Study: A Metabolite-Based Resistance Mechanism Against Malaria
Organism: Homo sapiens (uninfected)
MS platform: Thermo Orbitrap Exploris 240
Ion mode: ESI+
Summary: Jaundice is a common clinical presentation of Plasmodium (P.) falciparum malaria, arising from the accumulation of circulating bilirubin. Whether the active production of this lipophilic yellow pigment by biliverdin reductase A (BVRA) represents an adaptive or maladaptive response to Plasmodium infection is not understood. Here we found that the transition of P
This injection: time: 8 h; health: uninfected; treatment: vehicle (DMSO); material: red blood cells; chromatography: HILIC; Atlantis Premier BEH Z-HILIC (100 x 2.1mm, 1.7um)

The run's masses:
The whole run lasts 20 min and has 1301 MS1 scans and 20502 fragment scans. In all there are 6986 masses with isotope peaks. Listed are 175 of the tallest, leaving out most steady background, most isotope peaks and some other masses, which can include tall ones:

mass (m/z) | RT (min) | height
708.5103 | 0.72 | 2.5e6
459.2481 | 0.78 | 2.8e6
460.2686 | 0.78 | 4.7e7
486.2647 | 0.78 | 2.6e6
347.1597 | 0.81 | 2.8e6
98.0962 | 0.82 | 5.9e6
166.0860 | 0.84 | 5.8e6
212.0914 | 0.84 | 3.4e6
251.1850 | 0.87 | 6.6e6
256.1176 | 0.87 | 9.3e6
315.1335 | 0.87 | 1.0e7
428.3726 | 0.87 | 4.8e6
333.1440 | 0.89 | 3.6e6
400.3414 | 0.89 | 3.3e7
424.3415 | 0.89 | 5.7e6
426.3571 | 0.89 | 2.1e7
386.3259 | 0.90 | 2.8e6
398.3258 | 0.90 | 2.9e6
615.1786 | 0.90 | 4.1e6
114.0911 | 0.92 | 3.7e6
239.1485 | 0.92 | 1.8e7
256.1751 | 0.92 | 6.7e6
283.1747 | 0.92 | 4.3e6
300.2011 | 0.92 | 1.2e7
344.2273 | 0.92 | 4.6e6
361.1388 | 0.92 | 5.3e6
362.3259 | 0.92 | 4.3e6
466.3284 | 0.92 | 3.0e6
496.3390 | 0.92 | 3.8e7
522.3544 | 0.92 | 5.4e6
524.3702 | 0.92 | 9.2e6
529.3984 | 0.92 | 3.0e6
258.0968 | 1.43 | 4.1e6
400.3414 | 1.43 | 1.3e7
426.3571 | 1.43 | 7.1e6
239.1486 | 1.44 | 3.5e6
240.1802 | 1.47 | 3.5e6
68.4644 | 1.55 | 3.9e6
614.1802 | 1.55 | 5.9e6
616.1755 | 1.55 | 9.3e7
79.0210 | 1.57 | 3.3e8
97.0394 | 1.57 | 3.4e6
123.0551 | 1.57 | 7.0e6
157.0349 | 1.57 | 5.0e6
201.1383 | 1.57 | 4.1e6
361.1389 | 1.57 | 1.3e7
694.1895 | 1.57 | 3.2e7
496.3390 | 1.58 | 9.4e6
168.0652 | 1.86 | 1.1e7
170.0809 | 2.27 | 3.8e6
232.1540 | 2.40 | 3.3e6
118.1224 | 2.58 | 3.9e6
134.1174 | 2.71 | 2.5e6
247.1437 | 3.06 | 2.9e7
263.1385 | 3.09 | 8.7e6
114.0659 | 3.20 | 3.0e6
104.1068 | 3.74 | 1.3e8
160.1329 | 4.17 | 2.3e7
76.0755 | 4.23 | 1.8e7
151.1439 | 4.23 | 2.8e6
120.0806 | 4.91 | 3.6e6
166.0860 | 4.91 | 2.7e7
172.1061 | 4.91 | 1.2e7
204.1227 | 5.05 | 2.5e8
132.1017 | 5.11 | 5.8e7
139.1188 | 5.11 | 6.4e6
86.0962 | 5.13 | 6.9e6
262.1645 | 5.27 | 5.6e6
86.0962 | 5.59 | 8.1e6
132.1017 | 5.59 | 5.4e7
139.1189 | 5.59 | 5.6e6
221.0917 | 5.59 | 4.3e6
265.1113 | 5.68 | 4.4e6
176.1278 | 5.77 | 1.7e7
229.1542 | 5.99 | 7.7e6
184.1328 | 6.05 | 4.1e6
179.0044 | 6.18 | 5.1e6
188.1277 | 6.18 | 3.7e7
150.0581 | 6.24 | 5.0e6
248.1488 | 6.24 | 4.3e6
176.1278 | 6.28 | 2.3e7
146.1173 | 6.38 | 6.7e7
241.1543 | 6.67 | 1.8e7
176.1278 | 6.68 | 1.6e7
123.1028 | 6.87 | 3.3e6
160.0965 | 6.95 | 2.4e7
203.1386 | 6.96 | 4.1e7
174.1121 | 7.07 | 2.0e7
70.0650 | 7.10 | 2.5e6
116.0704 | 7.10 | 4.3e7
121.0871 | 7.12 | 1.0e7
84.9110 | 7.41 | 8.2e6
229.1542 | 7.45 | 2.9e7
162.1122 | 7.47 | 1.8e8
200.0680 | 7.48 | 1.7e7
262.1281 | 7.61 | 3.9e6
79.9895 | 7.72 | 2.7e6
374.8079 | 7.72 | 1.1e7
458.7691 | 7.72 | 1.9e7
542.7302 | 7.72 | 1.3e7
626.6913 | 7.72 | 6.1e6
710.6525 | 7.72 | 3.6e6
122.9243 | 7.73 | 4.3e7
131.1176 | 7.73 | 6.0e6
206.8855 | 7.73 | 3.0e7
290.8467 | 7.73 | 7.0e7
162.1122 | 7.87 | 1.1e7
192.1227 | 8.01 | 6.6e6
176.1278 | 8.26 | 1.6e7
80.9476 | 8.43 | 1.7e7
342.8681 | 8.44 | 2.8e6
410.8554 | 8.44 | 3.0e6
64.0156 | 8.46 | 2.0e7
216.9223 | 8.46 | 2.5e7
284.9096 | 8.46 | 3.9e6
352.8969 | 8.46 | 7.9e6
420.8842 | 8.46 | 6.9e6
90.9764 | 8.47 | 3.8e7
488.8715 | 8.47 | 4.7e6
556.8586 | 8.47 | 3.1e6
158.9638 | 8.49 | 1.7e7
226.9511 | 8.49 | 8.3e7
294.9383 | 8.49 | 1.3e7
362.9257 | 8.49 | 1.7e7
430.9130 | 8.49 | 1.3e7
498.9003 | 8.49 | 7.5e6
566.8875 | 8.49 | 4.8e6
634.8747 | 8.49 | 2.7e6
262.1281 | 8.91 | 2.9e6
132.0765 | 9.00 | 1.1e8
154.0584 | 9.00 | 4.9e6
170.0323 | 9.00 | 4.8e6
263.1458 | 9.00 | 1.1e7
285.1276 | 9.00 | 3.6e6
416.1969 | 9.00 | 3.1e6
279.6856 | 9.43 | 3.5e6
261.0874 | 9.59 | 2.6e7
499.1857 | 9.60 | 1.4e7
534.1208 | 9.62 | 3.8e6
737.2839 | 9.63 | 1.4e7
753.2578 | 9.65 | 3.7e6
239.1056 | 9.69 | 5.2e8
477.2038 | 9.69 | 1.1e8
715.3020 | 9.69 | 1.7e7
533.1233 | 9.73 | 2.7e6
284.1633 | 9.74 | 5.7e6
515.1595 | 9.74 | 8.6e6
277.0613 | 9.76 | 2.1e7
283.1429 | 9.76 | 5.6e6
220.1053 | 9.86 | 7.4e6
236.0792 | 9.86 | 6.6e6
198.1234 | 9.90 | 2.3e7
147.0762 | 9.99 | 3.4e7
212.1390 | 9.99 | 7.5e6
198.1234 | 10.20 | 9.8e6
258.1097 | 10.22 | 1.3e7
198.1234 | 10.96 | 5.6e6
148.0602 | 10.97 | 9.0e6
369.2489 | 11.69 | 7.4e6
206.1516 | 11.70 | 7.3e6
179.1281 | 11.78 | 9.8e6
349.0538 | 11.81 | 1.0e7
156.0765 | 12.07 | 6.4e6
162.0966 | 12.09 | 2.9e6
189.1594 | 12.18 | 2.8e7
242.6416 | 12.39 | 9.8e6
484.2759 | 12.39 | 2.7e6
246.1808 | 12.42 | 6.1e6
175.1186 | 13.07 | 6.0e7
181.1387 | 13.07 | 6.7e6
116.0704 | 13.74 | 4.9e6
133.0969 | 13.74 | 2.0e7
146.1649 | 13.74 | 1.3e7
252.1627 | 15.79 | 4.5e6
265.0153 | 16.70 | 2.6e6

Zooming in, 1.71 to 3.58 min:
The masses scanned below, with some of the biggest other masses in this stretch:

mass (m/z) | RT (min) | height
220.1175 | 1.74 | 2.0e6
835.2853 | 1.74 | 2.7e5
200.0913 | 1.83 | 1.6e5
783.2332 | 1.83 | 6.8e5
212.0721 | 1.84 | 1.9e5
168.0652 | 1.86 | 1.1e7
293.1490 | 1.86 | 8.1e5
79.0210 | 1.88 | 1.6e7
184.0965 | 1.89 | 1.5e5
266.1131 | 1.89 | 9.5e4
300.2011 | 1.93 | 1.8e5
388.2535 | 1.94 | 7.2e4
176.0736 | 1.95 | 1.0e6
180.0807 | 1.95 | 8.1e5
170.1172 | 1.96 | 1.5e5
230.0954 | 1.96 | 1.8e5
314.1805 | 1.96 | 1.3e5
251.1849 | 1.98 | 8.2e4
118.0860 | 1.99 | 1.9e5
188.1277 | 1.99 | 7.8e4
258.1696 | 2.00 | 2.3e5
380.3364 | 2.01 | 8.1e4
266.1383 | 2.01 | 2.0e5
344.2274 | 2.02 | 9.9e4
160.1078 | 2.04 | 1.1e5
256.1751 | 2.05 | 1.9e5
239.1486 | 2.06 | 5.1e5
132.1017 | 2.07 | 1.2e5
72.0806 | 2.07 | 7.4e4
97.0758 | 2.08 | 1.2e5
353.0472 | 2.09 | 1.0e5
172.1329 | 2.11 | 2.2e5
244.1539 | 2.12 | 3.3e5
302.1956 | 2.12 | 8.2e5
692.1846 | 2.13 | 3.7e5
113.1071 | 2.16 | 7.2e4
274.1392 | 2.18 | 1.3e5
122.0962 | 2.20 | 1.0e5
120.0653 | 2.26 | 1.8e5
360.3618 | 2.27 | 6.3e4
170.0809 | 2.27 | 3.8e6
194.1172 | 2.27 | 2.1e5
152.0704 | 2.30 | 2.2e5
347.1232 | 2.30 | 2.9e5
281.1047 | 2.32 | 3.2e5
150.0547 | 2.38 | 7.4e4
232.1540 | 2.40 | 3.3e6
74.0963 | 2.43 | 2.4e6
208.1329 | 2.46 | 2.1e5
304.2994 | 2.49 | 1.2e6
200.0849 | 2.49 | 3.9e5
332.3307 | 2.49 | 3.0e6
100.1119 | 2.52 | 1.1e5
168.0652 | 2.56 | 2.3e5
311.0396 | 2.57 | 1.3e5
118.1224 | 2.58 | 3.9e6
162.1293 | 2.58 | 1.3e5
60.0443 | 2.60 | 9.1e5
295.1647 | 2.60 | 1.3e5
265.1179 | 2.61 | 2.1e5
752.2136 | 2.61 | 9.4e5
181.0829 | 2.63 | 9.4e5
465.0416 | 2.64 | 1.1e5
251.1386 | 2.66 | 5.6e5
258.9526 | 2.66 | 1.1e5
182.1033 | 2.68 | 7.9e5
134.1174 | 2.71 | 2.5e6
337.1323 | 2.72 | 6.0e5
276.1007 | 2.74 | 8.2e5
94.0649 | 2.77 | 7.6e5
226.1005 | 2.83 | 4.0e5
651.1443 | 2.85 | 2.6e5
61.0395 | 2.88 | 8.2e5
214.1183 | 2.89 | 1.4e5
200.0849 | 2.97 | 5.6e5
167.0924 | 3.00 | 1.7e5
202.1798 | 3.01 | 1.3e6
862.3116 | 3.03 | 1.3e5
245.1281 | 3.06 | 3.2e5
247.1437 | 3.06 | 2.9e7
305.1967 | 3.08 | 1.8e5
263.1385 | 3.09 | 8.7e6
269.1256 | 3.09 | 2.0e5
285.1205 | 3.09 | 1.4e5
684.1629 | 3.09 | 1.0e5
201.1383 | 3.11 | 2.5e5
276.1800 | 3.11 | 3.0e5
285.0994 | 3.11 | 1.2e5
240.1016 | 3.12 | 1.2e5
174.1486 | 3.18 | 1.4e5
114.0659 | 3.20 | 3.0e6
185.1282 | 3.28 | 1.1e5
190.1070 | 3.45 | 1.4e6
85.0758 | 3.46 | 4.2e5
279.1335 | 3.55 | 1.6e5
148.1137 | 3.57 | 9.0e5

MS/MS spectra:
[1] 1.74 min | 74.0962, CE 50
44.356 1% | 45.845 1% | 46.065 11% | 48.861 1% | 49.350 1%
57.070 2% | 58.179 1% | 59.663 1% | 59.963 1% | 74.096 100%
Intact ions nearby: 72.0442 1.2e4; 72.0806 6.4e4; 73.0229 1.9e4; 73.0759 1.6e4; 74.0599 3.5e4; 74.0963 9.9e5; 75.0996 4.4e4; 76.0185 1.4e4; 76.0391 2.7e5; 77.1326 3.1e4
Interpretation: Ion formula C4H12N+; adduct and structure open. Class: Organonitrogen compounds. May be an in-source fragment.
Peak formulas, by exact mass:
  74.096 C4H12N+ (precursor)
  57.070 C4H9+ (loss of NH3)
  46.065 C2H8N+ (loss of C2H4)

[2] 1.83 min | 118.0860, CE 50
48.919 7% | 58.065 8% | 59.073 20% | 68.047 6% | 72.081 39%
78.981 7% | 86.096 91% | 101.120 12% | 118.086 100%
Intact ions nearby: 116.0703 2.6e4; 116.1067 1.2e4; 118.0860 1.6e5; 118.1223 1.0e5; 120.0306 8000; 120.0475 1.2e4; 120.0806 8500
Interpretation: Ion formula C5H12NO2+; adduct and structure open.

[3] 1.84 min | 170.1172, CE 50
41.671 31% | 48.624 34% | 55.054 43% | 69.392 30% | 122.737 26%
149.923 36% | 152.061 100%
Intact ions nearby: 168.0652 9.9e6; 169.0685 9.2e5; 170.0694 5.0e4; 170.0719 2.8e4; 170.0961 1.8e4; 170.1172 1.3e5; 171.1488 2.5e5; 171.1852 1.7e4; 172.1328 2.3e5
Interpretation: Tentative composition C9H16NO2+. Some main peaks are unassigned, so the spectrum may be mixed.

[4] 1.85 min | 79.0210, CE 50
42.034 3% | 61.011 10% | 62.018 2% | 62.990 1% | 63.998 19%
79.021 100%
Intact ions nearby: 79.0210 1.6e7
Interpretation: [M+H]+ of C2H6OS, probably Dimethyl sulfoxide, C[S+](C)[O-].
Peak formulas, by exact mass:
  79.021 C2H7OS+ (precursor)
  62.990 CH3OS+ (loss of CH4)
  61.011 C2H5S+ (loss of H2O)
Structure candidates for C2H6OS [M+H]+, most likely first:
  Dimethyl sulfoxide, C[S+](C)[O-] (89%)
  not listed (11%)

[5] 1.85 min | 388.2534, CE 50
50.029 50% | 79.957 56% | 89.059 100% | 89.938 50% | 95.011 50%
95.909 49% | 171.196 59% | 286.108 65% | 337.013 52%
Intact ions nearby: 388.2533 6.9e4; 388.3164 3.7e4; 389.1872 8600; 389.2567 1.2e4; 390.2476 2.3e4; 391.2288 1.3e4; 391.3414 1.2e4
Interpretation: [M+NH4]+ of C16H34O9, probably Octaethylene glycol, OCCOCCOCCOCCOCCOCCOCCOCCO. Some main peaks are unassigned, so the spectrum may be mixed.

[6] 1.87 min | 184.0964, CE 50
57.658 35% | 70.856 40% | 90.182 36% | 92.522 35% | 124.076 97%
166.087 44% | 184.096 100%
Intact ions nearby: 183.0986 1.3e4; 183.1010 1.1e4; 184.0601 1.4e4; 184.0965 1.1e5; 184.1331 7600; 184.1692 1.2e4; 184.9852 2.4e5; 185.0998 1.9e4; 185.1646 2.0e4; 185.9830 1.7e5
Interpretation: Likely formula C9H13NO3 ([M+H]+, ion C9H14NO3+).

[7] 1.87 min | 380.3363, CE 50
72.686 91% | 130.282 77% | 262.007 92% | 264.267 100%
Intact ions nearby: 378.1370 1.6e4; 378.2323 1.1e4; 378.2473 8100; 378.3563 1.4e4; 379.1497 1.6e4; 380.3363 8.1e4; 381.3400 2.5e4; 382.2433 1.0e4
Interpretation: Tentative composition C20H46NO5+. This scan alone may not settle the call. Some main peaks are unassigned, so the spectrum may be mixed.

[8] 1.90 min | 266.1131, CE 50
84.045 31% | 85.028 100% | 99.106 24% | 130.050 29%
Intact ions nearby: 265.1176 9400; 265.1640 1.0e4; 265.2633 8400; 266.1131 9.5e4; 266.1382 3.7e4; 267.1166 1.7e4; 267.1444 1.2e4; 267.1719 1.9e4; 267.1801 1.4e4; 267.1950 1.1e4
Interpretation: Ion formula C12H16N3O4+; adduct and structure open.
Peak formulas, by exact mass:
  130.050 C5H8NO3+
  85.028 C4H5O2+
  84.045 C4H6NO+
Structure candidates for C12H15N3O4 [M+H]+, most likely first:
  NC(=O)c1ccc(NC(=O)CCC(N)C(=O)O)cc1 (in silico) (10%)
  not listed (90%)

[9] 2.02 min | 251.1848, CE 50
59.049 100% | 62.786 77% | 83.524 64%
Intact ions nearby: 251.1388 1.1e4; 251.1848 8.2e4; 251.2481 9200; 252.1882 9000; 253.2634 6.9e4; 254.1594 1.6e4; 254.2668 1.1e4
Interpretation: Ion formula C12H27O5+; adduct and structure open. This scan alone may not settle the call. Some main peaks are unassigned, so the spectrum may be mixed.

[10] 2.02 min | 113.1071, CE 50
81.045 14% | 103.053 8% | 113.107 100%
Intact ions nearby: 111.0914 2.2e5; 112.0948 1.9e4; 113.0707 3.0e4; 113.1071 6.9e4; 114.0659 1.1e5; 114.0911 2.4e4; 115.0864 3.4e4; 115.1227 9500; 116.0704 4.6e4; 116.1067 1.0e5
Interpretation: Ion formula C6H13N2+; adduct and structure open. This scan alone may not settle the call.

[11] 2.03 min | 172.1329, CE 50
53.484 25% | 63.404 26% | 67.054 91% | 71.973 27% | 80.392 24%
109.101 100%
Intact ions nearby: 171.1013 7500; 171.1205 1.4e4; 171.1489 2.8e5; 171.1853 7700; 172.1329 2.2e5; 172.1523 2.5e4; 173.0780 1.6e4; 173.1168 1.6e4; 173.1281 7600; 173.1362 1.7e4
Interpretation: Ion formula C9H18NO2+; adduct and structure open.
Peak formulas, by exact mass:
  109.101 C8H13+ (loss of CH5NO2)
  67.054 C5H7+

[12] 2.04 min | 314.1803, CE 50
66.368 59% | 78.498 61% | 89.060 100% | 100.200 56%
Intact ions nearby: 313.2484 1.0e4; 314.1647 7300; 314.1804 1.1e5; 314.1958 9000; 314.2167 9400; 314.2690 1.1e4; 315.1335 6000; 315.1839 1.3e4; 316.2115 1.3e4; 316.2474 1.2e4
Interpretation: Tentative composition C12H28NO8+. This scan alone may not settle the call. Some main peaks are unassigned, so the spectrum may be mixed.

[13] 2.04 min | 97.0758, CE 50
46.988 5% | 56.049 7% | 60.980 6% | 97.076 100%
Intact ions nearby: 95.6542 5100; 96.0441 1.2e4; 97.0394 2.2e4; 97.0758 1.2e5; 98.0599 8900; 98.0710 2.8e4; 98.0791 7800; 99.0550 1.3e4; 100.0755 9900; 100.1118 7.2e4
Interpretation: Ion formula C5H9N2+; adduct and structure open.

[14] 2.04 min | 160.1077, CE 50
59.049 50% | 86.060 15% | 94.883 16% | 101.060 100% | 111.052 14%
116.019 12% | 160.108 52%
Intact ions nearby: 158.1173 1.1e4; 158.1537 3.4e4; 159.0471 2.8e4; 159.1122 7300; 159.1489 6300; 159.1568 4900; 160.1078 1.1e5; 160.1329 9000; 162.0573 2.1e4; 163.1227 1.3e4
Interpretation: Likely formula C6H13N3O2 ([M+H]+, ion C6H14N3O2+). Class: Carboxylic acids and derivatives.
Peak formulas, by exact mass:
  160.108 C6H14N3O2+ (precursor)
  101.060 C5H9O2+ (loss of CH5N3)
  86.060 C4H8NO+ (loss of C2H6N2O)
  59.049 C3H7O+
Structure candidates for C6H13N3O2 [M+H]+, most likely first:
  Guanidinobutyric acid methyl ester, COC(=O)CCCNC(=N)N (48%)
  not listed (52%)

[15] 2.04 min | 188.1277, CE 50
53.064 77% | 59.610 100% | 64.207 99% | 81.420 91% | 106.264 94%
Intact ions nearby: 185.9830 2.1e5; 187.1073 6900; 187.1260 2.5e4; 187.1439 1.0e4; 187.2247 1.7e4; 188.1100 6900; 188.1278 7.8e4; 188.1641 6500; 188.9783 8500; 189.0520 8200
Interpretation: Ion formula C9H18NO3+; adduct and structure open. This scan alone may not settle the call. Some main peaks are unassigned, so the spectrum may be mixed.

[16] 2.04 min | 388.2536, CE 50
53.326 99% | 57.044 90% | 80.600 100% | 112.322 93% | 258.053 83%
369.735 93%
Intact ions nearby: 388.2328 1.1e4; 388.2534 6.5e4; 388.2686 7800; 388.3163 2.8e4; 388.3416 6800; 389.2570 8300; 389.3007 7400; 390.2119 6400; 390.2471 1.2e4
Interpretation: Tentative composition C16H38NO9+. This scan alone may not settle the call. Some main peaks are unassigned, so the spectrum may be mixed.

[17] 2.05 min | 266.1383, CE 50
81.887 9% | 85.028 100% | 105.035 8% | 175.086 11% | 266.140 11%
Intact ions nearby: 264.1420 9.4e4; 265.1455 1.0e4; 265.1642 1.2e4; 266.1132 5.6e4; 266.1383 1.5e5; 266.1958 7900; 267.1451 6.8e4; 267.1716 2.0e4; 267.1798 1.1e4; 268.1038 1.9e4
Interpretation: Tentative composition C14H20NO4+.
Peak formulas, by exact mass:
  266.140 C14H20NO4+ (precursor)
  85.028 C4H5O2+

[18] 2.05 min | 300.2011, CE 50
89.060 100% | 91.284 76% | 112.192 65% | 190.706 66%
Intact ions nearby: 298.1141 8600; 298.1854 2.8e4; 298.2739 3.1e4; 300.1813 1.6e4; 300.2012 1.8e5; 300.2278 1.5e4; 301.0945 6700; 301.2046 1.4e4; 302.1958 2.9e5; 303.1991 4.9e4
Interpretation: Tentative composition C12H30NO7+. Another ion of the same compound would help confirm this. Some main peaks are unassigned, so the spectrum may be mixed.

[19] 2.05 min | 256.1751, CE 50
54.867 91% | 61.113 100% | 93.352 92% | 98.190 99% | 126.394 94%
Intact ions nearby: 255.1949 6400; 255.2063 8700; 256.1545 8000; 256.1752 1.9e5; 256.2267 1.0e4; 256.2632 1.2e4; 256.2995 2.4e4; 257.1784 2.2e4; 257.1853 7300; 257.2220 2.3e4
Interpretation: Ion formula C10H26NO6+; adduct and structure open. Another ion of the same compound would help confirm this. Some main peaks are unassigned, so the spectrum may be mixed.

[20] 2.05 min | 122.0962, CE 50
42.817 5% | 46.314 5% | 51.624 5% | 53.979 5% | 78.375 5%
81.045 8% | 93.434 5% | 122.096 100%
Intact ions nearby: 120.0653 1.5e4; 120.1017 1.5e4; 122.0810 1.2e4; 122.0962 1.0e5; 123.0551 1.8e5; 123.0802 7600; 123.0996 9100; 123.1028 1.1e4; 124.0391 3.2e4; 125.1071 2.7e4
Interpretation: Ion formula C8H12N+; adduct and structure open. This scan alone may not settle the call.

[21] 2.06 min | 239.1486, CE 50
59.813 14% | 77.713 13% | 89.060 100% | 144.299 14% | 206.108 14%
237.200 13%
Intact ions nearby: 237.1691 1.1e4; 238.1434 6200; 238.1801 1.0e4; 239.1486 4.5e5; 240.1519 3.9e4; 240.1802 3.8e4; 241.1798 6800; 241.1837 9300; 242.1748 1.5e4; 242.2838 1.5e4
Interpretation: Tentatively pentaethylene glycol, OCCOCCOCCOCCOCCO (C10H22O6, [M+H]+).
Peak formulas, by exact mass:
  89.060 C4H9O2+
Structure candidates for C10H22O6 [M+H]+, most likely first:
  pentaethylene glycol, OCCOCCOCCOCCOCCO (52%)
  not listed (48%)

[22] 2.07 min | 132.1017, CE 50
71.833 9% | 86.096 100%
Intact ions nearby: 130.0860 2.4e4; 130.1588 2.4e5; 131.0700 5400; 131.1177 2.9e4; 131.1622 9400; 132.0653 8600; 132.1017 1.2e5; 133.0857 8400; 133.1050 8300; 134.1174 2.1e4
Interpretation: Likely formula C6H13NO2 ([M+H]+, ion C6H14NO2+). Class: Carboxylic acids and derivatives. This scan alone may not settle the call.
Peak formulas, by exact mass:
  86.096 C5H12N+ (loss of CH2O2)

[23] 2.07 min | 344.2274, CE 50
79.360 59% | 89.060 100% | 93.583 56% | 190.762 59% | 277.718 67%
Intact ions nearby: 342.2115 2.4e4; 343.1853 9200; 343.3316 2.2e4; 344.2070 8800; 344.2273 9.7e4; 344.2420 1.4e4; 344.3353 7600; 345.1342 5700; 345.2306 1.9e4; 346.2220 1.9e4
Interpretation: Tentative composition C14H34NO8+. This scan alone may not settle the call. Some main peaks are unassigned, so the spectrum may be mixed.

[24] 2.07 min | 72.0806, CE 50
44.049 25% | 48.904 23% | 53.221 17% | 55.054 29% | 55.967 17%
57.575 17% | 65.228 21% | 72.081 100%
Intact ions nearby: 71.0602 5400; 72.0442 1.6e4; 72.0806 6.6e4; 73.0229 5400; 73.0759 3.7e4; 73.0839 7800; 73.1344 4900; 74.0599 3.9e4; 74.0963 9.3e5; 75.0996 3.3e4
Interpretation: Likely formula C4H9N ([M+H]+, ion C4H10N+).

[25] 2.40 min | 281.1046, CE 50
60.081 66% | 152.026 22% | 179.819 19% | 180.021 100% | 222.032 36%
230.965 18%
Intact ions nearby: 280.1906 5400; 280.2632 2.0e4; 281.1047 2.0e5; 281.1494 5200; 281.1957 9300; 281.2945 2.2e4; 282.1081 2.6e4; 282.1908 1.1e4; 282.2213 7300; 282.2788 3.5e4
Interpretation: Ion formula C14H18ClN2O2+; adduct and structure open.
Peak formulas, by exact mass:
  222.032 C11H9ClNO2+ (loss of C3H9N)
  180.021 C9H7ClNO+
  152.026 C8H7ClN+
  60.081 C3H10N+

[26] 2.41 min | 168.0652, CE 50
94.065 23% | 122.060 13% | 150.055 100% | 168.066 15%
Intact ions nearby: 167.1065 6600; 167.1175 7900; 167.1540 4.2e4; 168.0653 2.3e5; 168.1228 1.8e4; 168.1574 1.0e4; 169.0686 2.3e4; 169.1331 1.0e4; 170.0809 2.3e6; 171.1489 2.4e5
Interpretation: Likely formula C8H9NO3 ([M+H]+, ion C8H10NO3+). Class: Pyridines and derivatives.
Peak formulas, by exact mass:
  168.066 C8H10NO3+ (precursor)
  150.055 C8H8NO2+ (loss of H2O)
  122.060 C7H8NO+ (loss of CH2O2)
  94.065 C6H8N+ (loss of C2H2O3)
Structure candidates for C8H9NO3 [M+H]+, most likely first:
  Pyridoxal, Cc1ncc(CO)c(C=O)c1O (15%)
  not listed (85%)

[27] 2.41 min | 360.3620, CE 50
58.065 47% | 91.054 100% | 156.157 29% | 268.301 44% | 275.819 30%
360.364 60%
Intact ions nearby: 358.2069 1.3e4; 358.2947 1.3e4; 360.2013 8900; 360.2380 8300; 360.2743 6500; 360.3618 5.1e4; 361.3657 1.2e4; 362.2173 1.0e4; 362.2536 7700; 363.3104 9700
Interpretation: Ion formula C25H46N+; adduct and structure open. Class: Benzene and substituted derivatives.
Peak formulas, by exact mass:
  360.364 C25H46N+ (precursor)
  91.054 C7H7+
  58.065 C3H8N+

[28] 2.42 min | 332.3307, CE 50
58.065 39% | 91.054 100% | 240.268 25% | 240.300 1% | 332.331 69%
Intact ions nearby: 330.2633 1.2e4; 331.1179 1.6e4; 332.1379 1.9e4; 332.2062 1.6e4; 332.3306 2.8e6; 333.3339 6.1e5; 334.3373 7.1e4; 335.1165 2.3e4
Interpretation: Benzyl-dimethyl-tetradecylammonium, CCCCCCCCCCCCCC[N+](C)(C)Cc1ccccc1 or a close isomer (C23H42N, [M]+). Class: Benzene and substituted derivatives.
Peak formulas, by exact mass:
  332.331 C23H42N+ (precursor)
  240.268 C16H34N+ (loss of C7H8)
  91.054 C7H7+
  58.065 C3H8N+

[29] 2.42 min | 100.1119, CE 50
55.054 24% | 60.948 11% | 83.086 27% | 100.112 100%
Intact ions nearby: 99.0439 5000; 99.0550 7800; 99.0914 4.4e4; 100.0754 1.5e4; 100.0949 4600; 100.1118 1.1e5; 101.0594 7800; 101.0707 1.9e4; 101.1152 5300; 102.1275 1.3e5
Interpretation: Ion formula C6H14N+; adduct and structure open.
Peak formulas, by exact mass:
  100.112 C6H14N+ (precursor)
  83.086 C6H11+ (loss of NH3)
  55.054 C4H7+ (loss of C2H7N)

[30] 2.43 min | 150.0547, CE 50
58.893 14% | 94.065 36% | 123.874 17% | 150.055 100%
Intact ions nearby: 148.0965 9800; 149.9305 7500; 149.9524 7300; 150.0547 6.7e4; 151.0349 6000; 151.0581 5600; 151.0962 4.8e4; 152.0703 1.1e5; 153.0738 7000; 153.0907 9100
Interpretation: Ion formula C8H8NO2+; adduct and structure open.
Peak formulas, by exact mass:
  150.055 C8H8NO2+ (precursor)
  94.065 C6H8N+ (loss of C2O2)
Structure candidates for C8H7NO2 [M+H]+, most likely first:
  1,3-bis(ethenyl)pyrrole-2,5-dione, C=CC1=CC(=O)N(C=C)C1=O (10%)
  1H-azonine-2,3-dione, O=C1C=CC=CC=CNC1=O (6%)
  6-aminobicyclo[5.1.0]octa-1(7),5-diene-3,4-dione, NC1=CC(=O)C(=O)CC2=C1C2 (4%)
  not listed (80%)

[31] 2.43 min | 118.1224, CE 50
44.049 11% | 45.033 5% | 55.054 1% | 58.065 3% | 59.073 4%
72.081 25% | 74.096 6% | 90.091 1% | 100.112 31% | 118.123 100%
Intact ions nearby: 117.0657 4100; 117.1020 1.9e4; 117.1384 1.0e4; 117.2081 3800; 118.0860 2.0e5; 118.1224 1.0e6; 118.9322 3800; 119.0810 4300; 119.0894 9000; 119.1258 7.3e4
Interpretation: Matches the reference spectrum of N,N-Diethylethanolamine. Formula C6H15NO, ion [M+H]+, structure CCN(CC)CCO. Compound class: Organic nitrogen compounds > Organonitrogen compounds.
Peak formulas, by exact mass:
  118.123 C6H16NO+ (precursor)
  100.112 C6H14N+ (loss of H2O)
  74.096 C4H12N+ (loss of C2H4O)
  72.081 C4H10N+ (loss of C2H6O)
  45.033 C2H5O+ (loss of C4H11N)
  44.049 C2H6N+ (loss of C4H10O)

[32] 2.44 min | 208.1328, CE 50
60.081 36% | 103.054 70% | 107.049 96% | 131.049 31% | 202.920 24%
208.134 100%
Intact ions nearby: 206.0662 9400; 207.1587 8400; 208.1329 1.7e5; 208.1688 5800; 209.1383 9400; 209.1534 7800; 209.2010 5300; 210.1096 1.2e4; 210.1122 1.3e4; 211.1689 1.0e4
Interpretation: Ion formula C12H18NO2+; adduct and structure open.
Peak formulas, by exact mass:
  208.134 C12H18NO2+ (precursor)
  131.049 C9H7O+
  107.049 C7H7O+
  103.054 C8H7+
  60.081 C3H10N+

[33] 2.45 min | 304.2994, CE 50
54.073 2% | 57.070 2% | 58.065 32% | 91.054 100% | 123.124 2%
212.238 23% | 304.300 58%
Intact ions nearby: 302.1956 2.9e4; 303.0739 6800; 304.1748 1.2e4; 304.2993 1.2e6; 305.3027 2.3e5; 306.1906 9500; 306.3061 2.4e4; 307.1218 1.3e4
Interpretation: Ion formula C21H38N+; adduct and structure open. Class: Benzene and substituted derivatives.
Peak formulas, by exact mass:
  304.300 C21H38N+ (precursor)
  212.238 C14H30N+ (loss of C7H8)
  91.054 C7H7+
  58.065 C3H8N+

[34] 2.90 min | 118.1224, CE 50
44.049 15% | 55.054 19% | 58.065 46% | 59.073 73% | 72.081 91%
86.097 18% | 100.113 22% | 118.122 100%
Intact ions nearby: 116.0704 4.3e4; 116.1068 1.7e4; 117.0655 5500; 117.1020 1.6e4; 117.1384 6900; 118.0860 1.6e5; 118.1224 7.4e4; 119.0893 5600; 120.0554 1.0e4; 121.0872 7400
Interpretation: Ion formula C6H16NO+; adduct and structure open. Class: Organonitrogen compounds.
Peak formulas, by exact mass:
  118.122 C6H16NO+ (precursor)
  100.113 C6H14N+ (loss of H2O)
  86.097 C5H12N+ (loss of CH4O)
  72.081 C4H10N+ (loss of C2H6O)
  58.065 C3H8N+ (loss of C3H8O)
  55.054 C4H7+
  44.049 C2H6N+ (loss of C4H10O)
Structure candidates for C6H16NO [M]+, most likely first:
  2-methylcholine, CC(O)C[N+](C)(C)C (10%)
  not listed (90%)

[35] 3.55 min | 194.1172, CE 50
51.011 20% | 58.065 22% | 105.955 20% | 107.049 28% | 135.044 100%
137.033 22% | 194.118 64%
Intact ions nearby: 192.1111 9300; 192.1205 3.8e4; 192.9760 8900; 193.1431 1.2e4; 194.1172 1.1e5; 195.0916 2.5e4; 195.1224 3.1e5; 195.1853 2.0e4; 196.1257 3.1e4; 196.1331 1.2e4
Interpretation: Mass differences fit C3H9N to 135.044.

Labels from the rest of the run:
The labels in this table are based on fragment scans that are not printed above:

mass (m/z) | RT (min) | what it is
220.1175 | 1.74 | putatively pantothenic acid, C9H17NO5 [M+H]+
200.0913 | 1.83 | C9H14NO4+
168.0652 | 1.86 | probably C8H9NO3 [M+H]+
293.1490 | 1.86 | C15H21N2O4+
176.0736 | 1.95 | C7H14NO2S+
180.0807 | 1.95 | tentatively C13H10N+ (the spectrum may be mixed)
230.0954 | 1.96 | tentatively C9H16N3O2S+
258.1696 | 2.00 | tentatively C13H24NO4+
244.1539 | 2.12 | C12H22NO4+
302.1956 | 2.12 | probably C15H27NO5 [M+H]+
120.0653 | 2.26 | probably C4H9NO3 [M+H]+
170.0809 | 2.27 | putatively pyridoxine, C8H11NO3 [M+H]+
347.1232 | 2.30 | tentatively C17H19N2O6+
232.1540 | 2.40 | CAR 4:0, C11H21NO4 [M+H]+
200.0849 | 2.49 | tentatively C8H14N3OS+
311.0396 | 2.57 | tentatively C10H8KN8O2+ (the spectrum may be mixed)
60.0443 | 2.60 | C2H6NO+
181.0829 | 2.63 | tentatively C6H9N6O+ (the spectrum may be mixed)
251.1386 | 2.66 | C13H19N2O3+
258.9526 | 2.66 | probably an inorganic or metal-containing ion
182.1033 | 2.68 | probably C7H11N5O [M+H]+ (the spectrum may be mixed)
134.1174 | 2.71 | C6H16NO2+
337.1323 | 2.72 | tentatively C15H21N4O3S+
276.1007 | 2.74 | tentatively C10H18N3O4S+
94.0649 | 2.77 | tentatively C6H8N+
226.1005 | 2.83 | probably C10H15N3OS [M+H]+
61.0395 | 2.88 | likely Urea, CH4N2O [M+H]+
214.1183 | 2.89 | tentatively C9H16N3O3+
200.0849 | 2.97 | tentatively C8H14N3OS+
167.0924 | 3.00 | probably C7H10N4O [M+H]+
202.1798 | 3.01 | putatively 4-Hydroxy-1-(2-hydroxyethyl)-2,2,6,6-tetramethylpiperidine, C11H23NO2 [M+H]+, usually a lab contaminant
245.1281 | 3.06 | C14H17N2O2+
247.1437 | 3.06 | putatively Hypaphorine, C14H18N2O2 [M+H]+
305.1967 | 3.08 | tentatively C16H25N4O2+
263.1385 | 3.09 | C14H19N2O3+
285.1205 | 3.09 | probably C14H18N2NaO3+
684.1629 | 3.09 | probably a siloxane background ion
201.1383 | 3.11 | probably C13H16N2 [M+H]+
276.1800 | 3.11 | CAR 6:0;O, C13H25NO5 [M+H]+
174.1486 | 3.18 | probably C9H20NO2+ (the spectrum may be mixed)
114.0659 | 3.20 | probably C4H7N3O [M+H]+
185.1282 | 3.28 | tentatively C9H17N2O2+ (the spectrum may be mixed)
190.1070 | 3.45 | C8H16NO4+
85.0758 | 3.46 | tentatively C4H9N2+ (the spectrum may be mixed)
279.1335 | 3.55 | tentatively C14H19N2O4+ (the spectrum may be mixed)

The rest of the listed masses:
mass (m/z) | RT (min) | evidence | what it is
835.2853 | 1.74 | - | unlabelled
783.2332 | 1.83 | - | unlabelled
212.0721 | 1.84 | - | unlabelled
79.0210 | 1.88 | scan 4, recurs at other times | likely Dimethyl sulfoxide, C2H6OS [M+H]+, usually a lab contaminant (perhaps background, or a peak's tail)
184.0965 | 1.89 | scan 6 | probably C9H13NO3 [M+H]+
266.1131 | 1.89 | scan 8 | C12H16N3O4+
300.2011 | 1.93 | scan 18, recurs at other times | tentatively C12H30NO7+ (the spectrum may be mixed) (perhaps background, or a peak's tail)
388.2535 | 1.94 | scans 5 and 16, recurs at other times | likely Octaethylene glycol, C16H34O9 [M+NH4]+ (the spectrum may be mixed), usually a lab contaminant (perhaps background, or a peak's tail)
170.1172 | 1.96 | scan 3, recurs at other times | tentatively C9H16NO2+ (the spectrum may be mixed) (perhaps background, or a peak's tail)
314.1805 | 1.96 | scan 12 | tentatively C12H28NO8+ (the spectrum may be mixed)
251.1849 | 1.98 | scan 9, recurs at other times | probably C12H27O5+ (the spectrum may be mixed) (perhaps background, or a peak's tail)
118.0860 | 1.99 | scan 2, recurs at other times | probably C5H12NO2+ (perhaps background, or a peak's tail)
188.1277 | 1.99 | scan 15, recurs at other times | probably C9H18NO3+ (the spectrum may be mixed) (perhaps background, or a peak's tail)
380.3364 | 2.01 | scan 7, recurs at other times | tentatively C20H46NO5+ (the spectrum may be mixed) (perhaps background, or a peak's tail)
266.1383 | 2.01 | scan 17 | tentatively C14H20NO4+
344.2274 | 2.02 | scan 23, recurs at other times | tentatively C14H34NO8+ (the spectrum may be mixed) (perhaps background, or a peak's tail)
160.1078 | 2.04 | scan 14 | probably C6H13N3O2 [M+H]+
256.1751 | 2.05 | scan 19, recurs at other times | probably C10H26NO6+ (the spectrum may be mixed) (perhaps background, or a peak's tail)
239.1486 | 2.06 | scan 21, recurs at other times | tentatively pentaethylene glycol, C10H22O6 [M+H]+, usually a lab contaminant (perhaps background, or a peak's tail)
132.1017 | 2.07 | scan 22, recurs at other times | probably C6H13NO2 [M+H]+ (perhaps background, or a peak's tail)
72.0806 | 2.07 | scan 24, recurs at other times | probably C4H9N [M+H]+ (perhaps background, or a peak's tail)
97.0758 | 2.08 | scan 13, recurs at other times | probably C5H9N2+ (perhaps background, or a peak's tail)
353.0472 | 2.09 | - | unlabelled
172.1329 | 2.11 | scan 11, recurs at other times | C9H18NO2+ (perhaps background, or a peak's tail)
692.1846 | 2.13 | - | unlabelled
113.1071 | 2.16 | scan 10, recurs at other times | probably C6H13N2+ (perhaps background, or a peak's tail)
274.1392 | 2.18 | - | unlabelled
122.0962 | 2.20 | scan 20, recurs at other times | probably C8H12N+ (perhaps background, or a peak's tail)
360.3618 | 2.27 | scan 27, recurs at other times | C25H46N+ (perhaps background, or a peak's tail)
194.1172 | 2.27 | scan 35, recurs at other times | unlabelled (perhaps background, or a peak's tail)
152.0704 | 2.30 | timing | probably [M+H-H2O]+ of the molecule that gives 170.0809 (putatively pyridoxine)
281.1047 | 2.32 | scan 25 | C14H18ClN2O2+
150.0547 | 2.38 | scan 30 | C8H8NO2+
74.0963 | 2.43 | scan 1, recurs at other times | C4H12N+ (perhaps background, or a peak's tail)
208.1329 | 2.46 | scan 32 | C12H18NO2+
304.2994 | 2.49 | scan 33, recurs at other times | C21H38N+ (perhaps background, or a peak's tail)
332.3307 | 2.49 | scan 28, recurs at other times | Benzyl-dimethyl-tetradecylammonium or an isomer, C23H42N [M]+, usually a lab contaminant (perhaps background, or a peak's tail)
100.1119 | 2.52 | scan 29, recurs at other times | C6H14N+ (perhaps background, or a peak's tail)
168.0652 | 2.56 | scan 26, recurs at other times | probably C8H9NO3 [M+H]+ (perhaps background, or a peak's tail)
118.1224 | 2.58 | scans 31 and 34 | putatively N,N-Diethylethanolamine, C6H15NO [M+H]+, usually a lab contaminant
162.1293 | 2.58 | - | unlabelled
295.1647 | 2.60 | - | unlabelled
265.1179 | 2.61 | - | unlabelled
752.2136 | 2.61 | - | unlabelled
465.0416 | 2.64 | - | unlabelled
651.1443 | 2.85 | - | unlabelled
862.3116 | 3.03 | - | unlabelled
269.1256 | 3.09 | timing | probably [M+Na]+ of the molecule that gives 247.1437 (putatively Hypaphorine)
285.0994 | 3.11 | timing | probably [M+K]+ of the molecule that gives 247.1437 (putatively Hypaphorine)
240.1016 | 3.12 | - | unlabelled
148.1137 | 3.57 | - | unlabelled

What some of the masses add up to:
- At 2.27 min, 2 masses probably come from one molecule, putatively pyridoxine (C8H11NO3): 170.0809 [M+H]+ and 152.0704 [M+H-H2O]+.
- At 3.06 min, 3 masses probably come from one molecule, putatively Hypaphorine (C14H18N2O2): 247.1437 [M+H]+, 269.1256 [M+Na]+ and 285.0994 [M+K]+.